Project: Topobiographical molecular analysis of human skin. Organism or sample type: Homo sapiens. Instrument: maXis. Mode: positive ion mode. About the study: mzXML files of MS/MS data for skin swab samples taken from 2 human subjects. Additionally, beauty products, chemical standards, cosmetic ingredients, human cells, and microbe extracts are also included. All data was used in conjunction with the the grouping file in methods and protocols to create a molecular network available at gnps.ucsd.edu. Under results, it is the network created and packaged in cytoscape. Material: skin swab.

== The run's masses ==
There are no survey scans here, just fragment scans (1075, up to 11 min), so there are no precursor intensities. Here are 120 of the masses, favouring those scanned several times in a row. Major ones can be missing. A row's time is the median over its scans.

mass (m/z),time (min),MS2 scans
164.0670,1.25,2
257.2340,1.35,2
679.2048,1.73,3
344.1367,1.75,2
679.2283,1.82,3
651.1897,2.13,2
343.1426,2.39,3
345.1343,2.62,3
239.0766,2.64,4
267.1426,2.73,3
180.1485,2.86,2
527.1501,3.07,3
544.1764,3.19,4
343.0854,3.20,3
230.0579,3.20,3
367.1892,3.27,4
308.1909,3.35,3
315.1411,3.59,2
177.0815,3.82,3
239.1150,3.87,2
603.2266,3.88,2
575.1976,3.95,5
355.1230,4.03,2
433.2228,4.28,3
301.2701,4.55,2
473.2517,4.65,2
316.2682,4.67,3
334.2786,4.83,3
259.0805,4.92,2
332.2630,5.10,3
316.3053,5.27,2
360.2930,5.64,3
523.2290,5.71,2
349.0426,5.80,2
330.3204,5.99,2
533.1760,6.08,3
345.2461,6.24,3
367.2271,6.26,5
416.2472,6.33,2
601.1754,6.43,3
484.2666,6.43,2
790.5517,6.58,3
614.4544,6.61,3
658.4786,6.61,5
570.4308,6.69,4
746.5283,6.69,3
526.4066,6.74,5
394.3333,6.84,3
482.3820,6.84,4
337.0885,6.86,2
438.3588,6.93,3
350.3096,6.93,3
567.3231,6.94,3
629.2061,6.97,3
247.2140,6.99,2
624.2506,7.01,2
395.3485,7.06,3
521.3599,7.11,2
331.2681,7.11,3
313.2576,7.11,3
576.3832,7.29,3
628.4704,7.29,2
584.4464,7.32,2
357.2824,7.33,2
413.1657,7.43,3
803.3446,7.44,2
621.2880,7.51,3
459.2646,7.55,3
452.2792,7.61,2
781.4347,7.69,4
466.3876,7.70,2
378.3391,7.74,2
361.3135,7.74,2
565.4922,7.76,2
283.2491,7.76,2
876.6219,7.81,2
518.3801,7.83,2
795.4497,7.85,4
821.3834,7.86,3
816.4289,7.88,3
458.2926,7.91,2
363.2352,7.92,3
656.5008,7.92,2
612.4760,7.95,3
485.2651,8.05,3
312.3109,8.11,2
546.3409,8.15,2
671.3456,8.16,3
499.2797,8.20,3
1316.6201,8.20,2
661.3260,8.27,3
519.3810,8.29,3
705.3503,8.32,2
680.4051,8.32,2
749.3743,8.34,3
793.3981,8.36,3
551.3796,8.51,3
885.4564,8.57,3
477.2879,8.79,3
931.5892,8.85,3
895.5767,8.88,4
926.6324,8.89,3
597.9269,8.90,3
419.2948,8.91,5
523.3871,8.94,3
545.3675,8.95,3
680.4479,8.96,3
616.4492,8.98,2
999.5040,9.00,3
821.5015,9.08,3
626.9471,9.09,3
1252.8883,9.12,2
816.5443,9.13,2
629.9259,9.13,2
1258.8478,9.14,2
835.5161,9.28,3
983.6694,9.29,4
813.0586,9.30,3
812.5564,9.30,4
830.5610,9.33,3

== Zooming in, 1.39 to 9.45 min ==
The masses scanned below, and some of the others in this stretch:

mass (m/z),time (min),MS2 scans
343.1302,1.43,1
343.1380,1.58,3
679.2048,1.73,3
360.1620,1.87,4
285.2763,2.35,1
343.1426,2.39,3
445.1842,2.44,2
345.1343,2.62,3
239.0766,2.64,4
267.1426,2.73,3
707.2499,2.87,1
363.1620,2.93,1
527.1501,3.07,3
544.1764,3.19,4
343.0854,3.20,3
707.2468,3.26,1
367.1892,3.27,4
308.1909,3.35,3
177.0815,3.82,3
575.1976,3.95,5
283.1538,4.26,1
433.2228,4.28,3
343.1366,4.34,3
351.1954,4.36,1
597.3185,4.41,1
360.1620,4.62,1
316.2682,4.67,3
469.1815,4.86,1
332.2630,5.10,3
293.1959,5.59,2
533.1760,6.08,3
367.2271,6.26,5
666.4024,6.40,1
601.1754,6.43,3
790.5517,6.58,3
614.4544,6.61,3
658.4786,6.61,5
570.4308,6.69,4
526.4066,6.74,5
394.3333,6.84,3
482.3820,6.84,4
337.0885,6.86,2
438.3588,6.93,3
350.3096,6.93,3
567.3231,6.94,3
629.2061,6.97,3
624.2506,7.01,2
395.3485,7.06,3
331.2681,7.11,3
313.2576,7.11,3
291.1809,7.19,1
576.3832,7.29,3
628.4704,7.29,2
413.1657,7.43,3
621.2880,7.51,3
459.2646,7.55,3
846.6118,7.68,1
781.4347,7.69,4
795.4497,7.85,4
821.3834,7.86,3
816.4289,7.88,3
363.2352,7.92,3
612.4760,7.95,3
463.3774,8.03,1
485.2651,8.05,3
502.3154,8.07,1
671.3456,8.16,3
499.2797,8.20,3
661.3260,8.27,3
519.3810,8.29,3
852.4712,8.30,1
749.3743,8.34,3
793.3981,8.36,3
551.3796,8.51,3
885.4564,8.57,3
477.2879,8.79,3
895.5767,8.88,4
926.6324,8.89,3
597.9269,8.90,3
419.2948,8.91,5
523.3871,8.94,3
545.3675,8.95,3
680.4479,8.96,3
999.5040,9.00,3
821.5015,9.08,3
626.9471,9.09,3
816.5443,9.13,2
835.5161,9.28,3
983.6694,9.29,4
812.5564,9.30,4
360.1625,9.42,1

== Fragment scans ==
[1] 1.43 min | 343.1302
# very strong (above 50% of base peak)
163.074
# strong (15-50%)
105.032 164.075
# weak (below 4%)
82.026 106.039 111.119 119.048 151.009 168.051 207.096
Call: Best ion formula, uncertain: C13H24N2NaO5S+. The call may need more than this one scan.
Peak formulas, by exact mass: 163.074 = C10H11O2+

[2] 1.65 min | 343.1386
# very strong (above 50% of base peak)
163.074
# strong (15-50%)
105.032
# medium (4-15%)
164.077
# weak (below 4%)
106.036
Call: Best ion formula, uncertain: C16H23O8+. This ion alone may not settle the call.
Peak formulas, by exact mass: 163.074 = C10H11O2+; 105.032 = C7H5O+

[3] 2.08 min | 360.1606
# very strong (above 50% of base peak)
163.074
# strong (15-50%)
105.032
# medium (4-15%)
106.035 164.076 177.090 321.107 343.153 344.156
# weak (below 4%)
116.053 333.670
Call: C16H26NO8+; most likely C16H22O8 as [M+NH4]+. No structure assigned.
Peak formulas, by exact mass: 177.090 = C11H13O2+; 163.074 = C10H11O2+; 105.032 = C7H5O+

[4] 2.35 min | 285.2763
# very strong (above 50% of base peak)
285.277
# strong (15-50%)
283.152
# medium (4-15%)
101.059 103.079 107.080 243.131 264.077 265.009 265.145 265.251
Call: Best ion formula, uncertain: C18H37O2+. This scan alone may not settle the call.

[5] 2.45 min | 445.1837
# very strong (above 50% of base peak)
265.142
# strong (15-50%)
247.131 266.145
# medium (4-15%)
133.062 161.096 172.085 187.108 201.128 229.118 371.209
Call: Best ion formula, uncertain: C22H30NaO8+. This scan alone may not settle the call.
Peak formulas, by exact mass: 201.128 = C14H17O+; 187.108 = C11H16NaO+; 161.096 = C11H13O+

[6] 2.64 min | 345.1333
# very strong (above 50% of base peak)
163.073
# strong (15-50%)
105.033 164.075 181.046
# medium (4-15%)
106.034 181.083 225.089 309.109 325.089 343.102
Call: Best ion formula, uncertain: C19H21O6+.
Peak formulas, by exact mass: 309.109 = C19H17O4+; 225.089 = C15H13O2+; 181.083 = C10H13O3+; 163.073 = C10H11O2+; 105.033 = C7H5O+

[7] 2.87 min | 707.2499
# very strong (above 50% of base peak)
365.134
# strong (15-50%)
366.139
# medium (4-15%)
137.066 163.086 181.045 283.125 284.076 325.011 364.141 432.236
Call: Best ion formula, uncertain: C32H44NaO16+.
Peak formulas, by exact mass: 181.045 = C7H10NaO4+

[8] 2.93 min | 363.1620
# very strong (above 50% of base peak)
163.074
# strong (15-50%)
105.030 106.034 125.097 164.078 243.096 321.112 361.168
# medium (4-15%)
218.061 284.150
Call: Best ion formula, uncertain: C20H24FO5+. This scan alone may not settle the call.
Peak formulas, by exact mass: 321.112 = C17H18FO5+; 125.097 = C8H13O+

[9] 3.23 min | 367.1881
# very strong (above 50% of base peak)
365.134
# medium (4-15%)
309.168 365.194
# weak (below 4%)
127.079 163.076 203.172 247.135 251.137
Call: Best ion formula, uncertain: C21H28NaO4+. This ion alone may not settle the call. Some main peaks are unassigned, so the spectrum may be mixed.

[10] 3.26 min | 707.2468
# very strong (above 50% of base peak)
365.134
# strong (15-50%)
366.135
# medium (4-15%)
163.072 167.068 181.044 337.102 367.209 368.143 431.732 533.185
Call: Best ion formula, uncertain: C32H44NaO16+. This scan alone may not settle the call.
Peak formulas, by exact mass: 163.072 = C8H12NaO2+

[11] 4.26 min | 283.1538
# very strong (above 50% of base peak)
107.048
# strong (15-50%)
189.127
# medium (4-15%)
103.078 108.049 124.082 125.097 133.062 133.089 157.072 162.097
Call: Best ion formula, uncertain: C13H24NaO5+. This ion alone may not settle the call.
Peak formulas, by exact mass: 189.127 = C13H17O+; 133.062 = C7H10NaO+; 107.048 = C7H7O+

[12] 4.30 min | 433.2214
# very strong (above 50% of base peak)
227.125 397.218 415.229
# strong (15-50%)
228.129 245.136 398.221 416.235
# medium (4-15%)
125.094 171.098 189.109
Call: Best ion formula, uncertain: C24H33O7+. The call may need more than this one scan. Some main peaks are unassigned, so the spectrum may be mixed.

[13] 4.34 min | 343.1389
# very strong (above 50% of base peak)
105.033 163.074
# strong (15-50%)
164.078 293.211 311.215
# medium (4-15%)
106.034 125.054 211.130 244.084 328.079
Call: Best ion formula, uncertain: C16H23O8+. This ion alone may not settle the call.
Peak formulas, by exact mass: 211.130 = C12H19O3+; 163.074 = C10H11O2+; 105.033 = C7H5O+

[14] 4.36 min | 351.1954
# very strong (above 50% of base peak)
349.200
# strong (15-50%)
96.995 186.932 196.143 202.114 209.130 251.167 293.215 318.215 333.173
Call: Best ion formula, uncertain: C21H28NaO3+. This ion alone may not settle the call.

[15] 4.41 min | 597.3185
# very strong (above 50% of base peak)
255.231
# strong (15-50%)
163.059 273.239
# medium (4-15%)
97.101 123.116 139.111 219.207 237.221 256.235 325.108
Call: Best ion formula, uncertain: C38H45O6+. This scan alone may not settle the call.
Possible structures for C19H22O3 [2M+H]+ (probability): 0.27 acerogenin A, Oc1ccc2cc1Oc1ccc(cc1)CCC(O)CCCC2; 0.20 Acerogenin B, Oc1ccc2cc1Oc1ccc(cc1)CCCCC(O)CC2; 0.03 Oc1cc2ccc1Oc1ccc(cc1)CCC(O)CCCC2; 0.50 other
Peak formulas, by exact mass: 325.108 = C19H17O5+; 273.239 = C16H33O3+; 255.231 = C16H31O2+; 237.221 = C16H29O+; 219.207 = C16H27+; 163.059 = C6H11O5+; 139.111 = C9H15O+; 123.116 = C9H15+; 97.101 = C7H13+

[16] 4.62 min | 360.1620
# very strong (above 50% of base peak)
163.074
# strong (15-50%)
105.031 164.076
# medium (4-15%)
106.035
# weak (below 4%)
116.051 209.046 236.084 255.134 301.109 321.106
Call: Best ion formula, uncertain: C16H26NO8+. This scan alone may not settle the call.
Peak formulas, by exact mass: 163.074 = C10H11O2+; 105.031 = C7H5O+

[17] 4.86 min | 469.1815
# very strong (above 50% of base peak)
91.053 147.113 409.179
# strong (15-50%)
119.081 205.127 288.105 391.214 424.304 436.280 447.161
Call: Best ion formula, uncertain: C24H30NaO8+. This scan alone may not settle the call.

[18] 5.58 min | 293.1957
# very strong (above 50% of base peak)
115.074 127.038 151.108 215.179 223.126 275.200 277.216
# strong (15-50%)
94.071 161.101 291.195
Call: Best ion formula, uncertain: C14H29O6+. The call may need more than this one scan.

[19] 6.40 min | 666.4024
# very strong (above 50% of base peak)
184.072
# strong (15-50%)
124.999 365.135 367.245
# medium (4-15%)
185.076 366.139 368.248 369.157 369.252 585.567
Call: Likely the lipid PC 24:2;O3 (C32H60NO11P, [M+H]+). This scan alone may not settle the call.
Peak formulas, by exact mass: 369.252 = C21H38O3P+; 367.245 = C21H35O5+; 184.072 = C5H15NO4P+; 124.999 = C2H6O4P+

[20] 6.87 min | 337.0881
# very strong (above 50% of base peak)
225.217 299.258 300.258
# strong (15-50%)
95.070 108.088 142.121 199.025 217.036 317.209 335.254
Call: Best ion formula, uncertain: C14H18NaO8+. The call may need more than this one scan.

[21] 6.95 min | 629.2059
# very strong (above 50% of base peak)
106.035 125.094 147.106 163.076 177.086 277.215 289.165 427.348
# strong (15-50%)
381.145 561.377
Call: Best ion formula, uncertain: C26H38NaO16+. This ion alone may not settle the call.
Peak formulas, by exact mass: 381.145 = C17H26NaO8+; 289.165 = C14H25O6+; 177.086 = C9H14NaO2+; 163.076 = C10H11O2+

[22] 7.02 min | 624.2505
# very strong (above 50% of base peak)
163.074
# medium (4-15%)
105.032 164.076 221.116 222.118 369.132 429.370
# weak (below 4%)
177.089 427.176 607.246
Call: Best ion formula, uncertain: C26H42NO16+. This scan alone may not settle the call.
Peak formulas, by exact mass: 221.116 = C13H17O3+; 163.074 = C10H11O2+; 105.032 = C7H5O+

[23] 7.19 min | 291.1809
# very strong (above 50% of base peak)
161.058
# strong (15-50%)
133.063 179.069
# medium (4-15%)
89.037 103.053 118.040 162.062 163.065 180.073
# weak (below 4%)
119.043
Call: Best ion formula, uncertain: C15H23N4O2+.
Possible structures for C15H22N4O2 [M+H]+ (probability): 0.16 COc1ccc(C=CC(=O)NCCCCNC(=N)N)cc1 (in silico); 0.84 other
Peak formulas, by exact mass: 161.058 = C10H9O2+; 133.063 = C9H9O+; 118.040 = C6H4N3+; 103.053 = C8H7+; 89.037 = C7H5+

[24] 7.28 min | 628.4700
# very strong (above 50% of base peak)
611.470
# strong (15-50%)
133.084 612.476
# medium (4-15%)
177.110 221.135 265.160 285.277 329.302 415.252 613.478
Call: Best ion formula, uncertain: C34H66N3O5S+.
Possible structures for C34H65N3O5S [M+H]+ (probability): 0.36 Squalamine, CC(C)C(CCC(C)C1CCC2C3C(O)CC4CC(NCCCNCCCCN)CCC4(C)C3CCC12C)OS(=O)(=O)O; 0.64 other
Peak formulas, by exact mass: 415.252 = C22H39O5S+; 329.302 = C20H41O3+; 285.277 = C18H37O2+

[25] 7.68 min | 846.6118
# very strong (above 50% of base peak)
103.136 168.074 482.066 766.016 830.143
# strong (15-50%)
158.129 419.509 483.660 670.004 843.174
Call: Best ion formula, uncertain: C46H89NO10P+. This scan alone may not settle the call. Some main peaks are unassigned, so the spectrum may be mixed.

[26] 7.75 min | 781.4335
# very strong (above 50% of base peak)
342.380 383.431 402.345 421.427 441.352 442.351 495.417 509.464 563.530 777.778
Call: Best ion formula, uncertain: C39H66NaO14+. This ion alone may not settle the call.

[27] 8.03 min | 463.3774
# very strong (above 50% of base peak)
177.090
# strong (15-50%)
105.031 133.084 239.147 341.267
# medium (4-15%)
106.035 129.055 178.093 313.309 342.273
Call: Best ion formula, uncertain: C29H51O4+.
Possible structures for C29H50O4 [M+H]+ (probability): 0.20 Alpha-Tocospiro A, CC(=O)C1(O)C(C)=C(C)C(=O)C12CCC(C)(CCCC(C)CCCC(C)CCCC(C)C)O2; 0.16 CC(=O)C12OC(C)(CCCC(C)CCCC(C)CCCC(C)C)CCC1(O)C(=O)C(C)=C2C; 0.05 CC1=C(C)C(=O)C2(CCC(C)(CCCC(C)CCCC(C)CCCC(C)C)O2)C(C)(O)C1=O; 0.59 other
Peak formulas, by exact mass: 341.267 = C20H37O4+; 313.309 = C20H41O2+; 177.090 = C11H13O2+; 129.055 = C6H9O3+; 105.031 = C7H5O+

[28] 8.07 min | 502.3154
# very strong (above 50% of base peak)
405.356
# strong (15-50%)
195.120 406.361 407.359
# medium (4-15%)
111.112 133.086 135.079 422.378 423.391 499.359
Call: Best ion formula, uncertain: C27H45NNaO6+. This ion alone may not settle the call. Some main peaks are unassigned, so the spectrum may be mixed.

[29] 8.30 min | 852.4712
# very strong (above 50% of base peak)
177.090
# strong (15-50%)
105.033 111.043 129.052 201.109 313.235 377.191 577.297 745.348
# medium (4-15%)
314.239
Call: Best ion formula, uncertain: C44H70NO15+.
Peak formulas, by exact mass: 313.235 = C18H33O4+; 201.109 = C10H17O4+; 177.090 = C11H13O2+; 129.052 = C6H9O3+; 111.043 = C6H7O2+; 105.033 = C7H5O+

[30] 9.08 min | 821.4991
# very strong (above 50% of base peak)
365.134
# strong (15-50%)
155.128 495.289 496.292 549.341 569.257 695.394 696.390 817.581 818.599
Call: C43H74NaO13+; most likely C43H74O13 as [M+Na]+. No structure assigned. This ion alone may not settle the call.

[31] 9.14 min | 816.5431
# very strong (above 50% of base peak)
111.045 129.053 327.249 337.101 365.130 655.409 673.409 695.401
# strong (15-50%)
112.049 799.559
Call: Appears at about the same time as scan 30, and the two masses fit one molecule, C43H74O13, as [M+Na]+ there and [M+NH4]+ here. So this ion is probably C43H78NO13+.
Peak formulas, by exact mass: 673.409 = C35H61O12+; 327.249 = C19H35O4+; 129.053 = C6H9O3+; 111.045 = C6H7O2+

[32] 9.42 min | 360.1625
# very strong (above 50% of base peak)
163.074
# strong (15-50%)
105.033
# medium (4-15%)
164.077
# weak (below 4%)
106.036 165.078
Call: C16H26NO8+; most likely C16H22O8 as [M+NH4]+. No structure assigned. This scan alone may not settle the call.
Peak formulas, by exact mass: 163.074 = C10H11O2+; 105.033 = C7H5O+

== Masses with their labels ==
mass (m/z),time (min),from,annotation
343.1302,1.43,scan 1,tentatively C13H24N2NaO5S+
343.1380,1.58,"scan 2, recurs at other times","tentatively C16H23O8+ (perhaps background, or a peak's tail)"
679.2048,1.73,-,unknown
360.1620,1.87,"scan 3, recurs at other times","probably C16H22O8 [M+NH4]+ (perhaps background, or a peak's tail)"
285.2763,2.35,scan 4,tentatively C18H37O2+
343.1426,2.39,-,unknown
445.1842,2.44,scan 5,tentatively C22H30NaO8+
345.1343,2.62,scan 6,tentatively C19H21O6+
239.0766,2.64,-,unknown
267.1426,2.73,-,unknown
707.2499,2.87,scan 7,tentatively C32H44NaO16+
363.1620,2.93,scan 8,tentatively C20H24FO5+
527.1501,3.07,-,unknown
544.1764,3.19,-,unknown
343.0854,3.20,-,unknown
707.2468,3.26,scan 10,tentatively C32H44NaO16+
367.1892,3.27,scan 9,tentatively C21H28NaO4+ (the spectrum may be mixed)
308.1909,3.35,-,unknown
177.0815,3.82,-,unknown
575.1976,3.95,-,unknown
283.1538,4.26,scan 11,tentatively C13H24NaO5+
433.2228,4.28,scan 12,tentatively C24H33O7+ (the spectrum may be mixed)
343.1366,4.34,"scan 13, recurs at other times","tentatively C16H23O8+ (perhaps background, or a peak's tail)"
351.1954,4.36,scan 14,tentatively C21H28NaO3+
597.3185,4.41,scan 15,tentatively C38H45O6+
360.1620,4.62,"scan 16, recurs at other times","tentatively C16H26NO8+ (perhaps background, or a peak's tail)"
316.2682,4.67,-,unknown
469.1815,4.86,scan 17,tentatively C24H30NaO8+
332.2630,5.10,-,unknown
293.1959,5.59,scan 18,tentatively C14H29O6+
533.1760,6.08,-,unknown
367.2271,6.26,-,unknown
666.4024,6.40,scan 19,"likely PC 24:2;O3, C32H60NO11P [M+H]+"
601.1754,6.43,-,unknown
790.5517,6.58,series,"probably a PEG-type polymer or detergent, in a series with steps of C2H4O"
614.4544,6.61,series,"probably a PEG-type polymer or detergent, in a series with steps of C2H4O"
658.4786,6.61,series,"probably a PEG-type polymer or detergent, in a series with steps of C2H4O"
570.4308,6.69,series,"probably a PEG-type polymer or detergent, in a series with steps of C2H4O"
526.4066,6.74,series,"probably a PEG-type polymer or detergent, in a series with steps of C2H4O"
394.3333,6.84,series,"probably a PEG-type polymer or detergent, in a series with steps of C2H4O"
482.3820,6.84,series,"probably a PEG-type polymer or detergent, in a series with steps of C2H4O"
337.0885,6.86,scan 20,tentatively C14H18NaO8+
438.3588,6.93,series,"probably a PEG-type polymer or detergent, in a series with steps of C2H4O"
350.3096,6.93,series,"probably a PEG-type polymer or detergent, in a series with steps of C2H4O"
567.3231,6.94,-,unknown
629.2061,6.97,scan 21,tentatively C26H38NaO16+
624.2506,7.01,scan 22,tentatively C26H42NO16+
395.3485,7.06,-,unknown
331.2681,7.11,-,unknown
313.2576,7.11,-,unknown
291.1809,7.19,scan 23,tentatively C15H23N4O2+
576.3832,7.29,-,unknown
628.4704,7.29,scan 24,tentatively C34H66N3O5S+
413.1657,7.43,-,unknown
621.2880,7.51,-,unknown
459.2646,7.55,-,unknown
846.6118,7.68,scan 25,tentatively C46H89NO10P+ (the spectrum may be mixed)
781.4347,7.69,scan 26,tentatively C39H66NaO14+
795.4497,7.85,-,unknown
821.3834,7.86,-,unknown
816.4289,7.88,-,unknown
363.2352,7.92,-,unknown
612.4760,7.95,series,"probably a PEG-type polymer or detergent, in a series with steps of C2H4O"
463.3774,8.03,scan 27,tentatively C29H51O4+
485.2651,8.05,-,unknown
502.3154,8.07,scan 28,tentatively C27H45NNaO6+ (the spectrum may be mixed)
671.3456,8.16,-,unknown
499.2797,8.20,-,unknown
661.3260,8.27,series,"probably a PEG-type polymer or detergent, in a series with steps of C2H4O"
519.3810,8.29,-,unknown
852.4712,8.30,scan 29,tentatively C44H70NO15+
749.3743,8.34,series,"probably a PEG-type polymer or detergent, in a series with steps of C2H4O"
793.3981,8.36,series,"probably a PEG-type polymer or detergent, in a series with steps of C2H4O"
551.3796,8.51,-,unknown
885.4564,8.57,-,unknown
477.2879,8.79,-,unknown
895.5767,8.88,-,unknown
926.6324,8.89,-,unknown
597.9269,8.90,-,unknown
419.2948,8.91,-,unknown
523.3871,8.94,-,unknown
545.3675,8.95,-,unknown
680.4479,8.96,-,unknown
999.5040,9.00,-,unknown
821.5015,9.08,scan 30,probably C43H74O13 [M+Na]+
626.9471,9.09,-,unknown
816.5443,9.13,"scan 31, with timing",probably [M+NH4]+ of the molecule that gives 821.5015 (C43H74O13)
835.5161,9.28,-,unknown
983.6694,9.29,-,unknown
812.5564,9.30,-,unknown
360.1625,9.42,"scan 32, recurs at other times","probably C16H22O8 [M+NH4]+ (perhaps background, or a peak's tail)"

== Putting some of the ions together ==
- At 9.08 min, 2 masses probably come from one molecule, C43H74O13: 821.5015 [M+Na]+ and 816.5443 [M+NH4]+.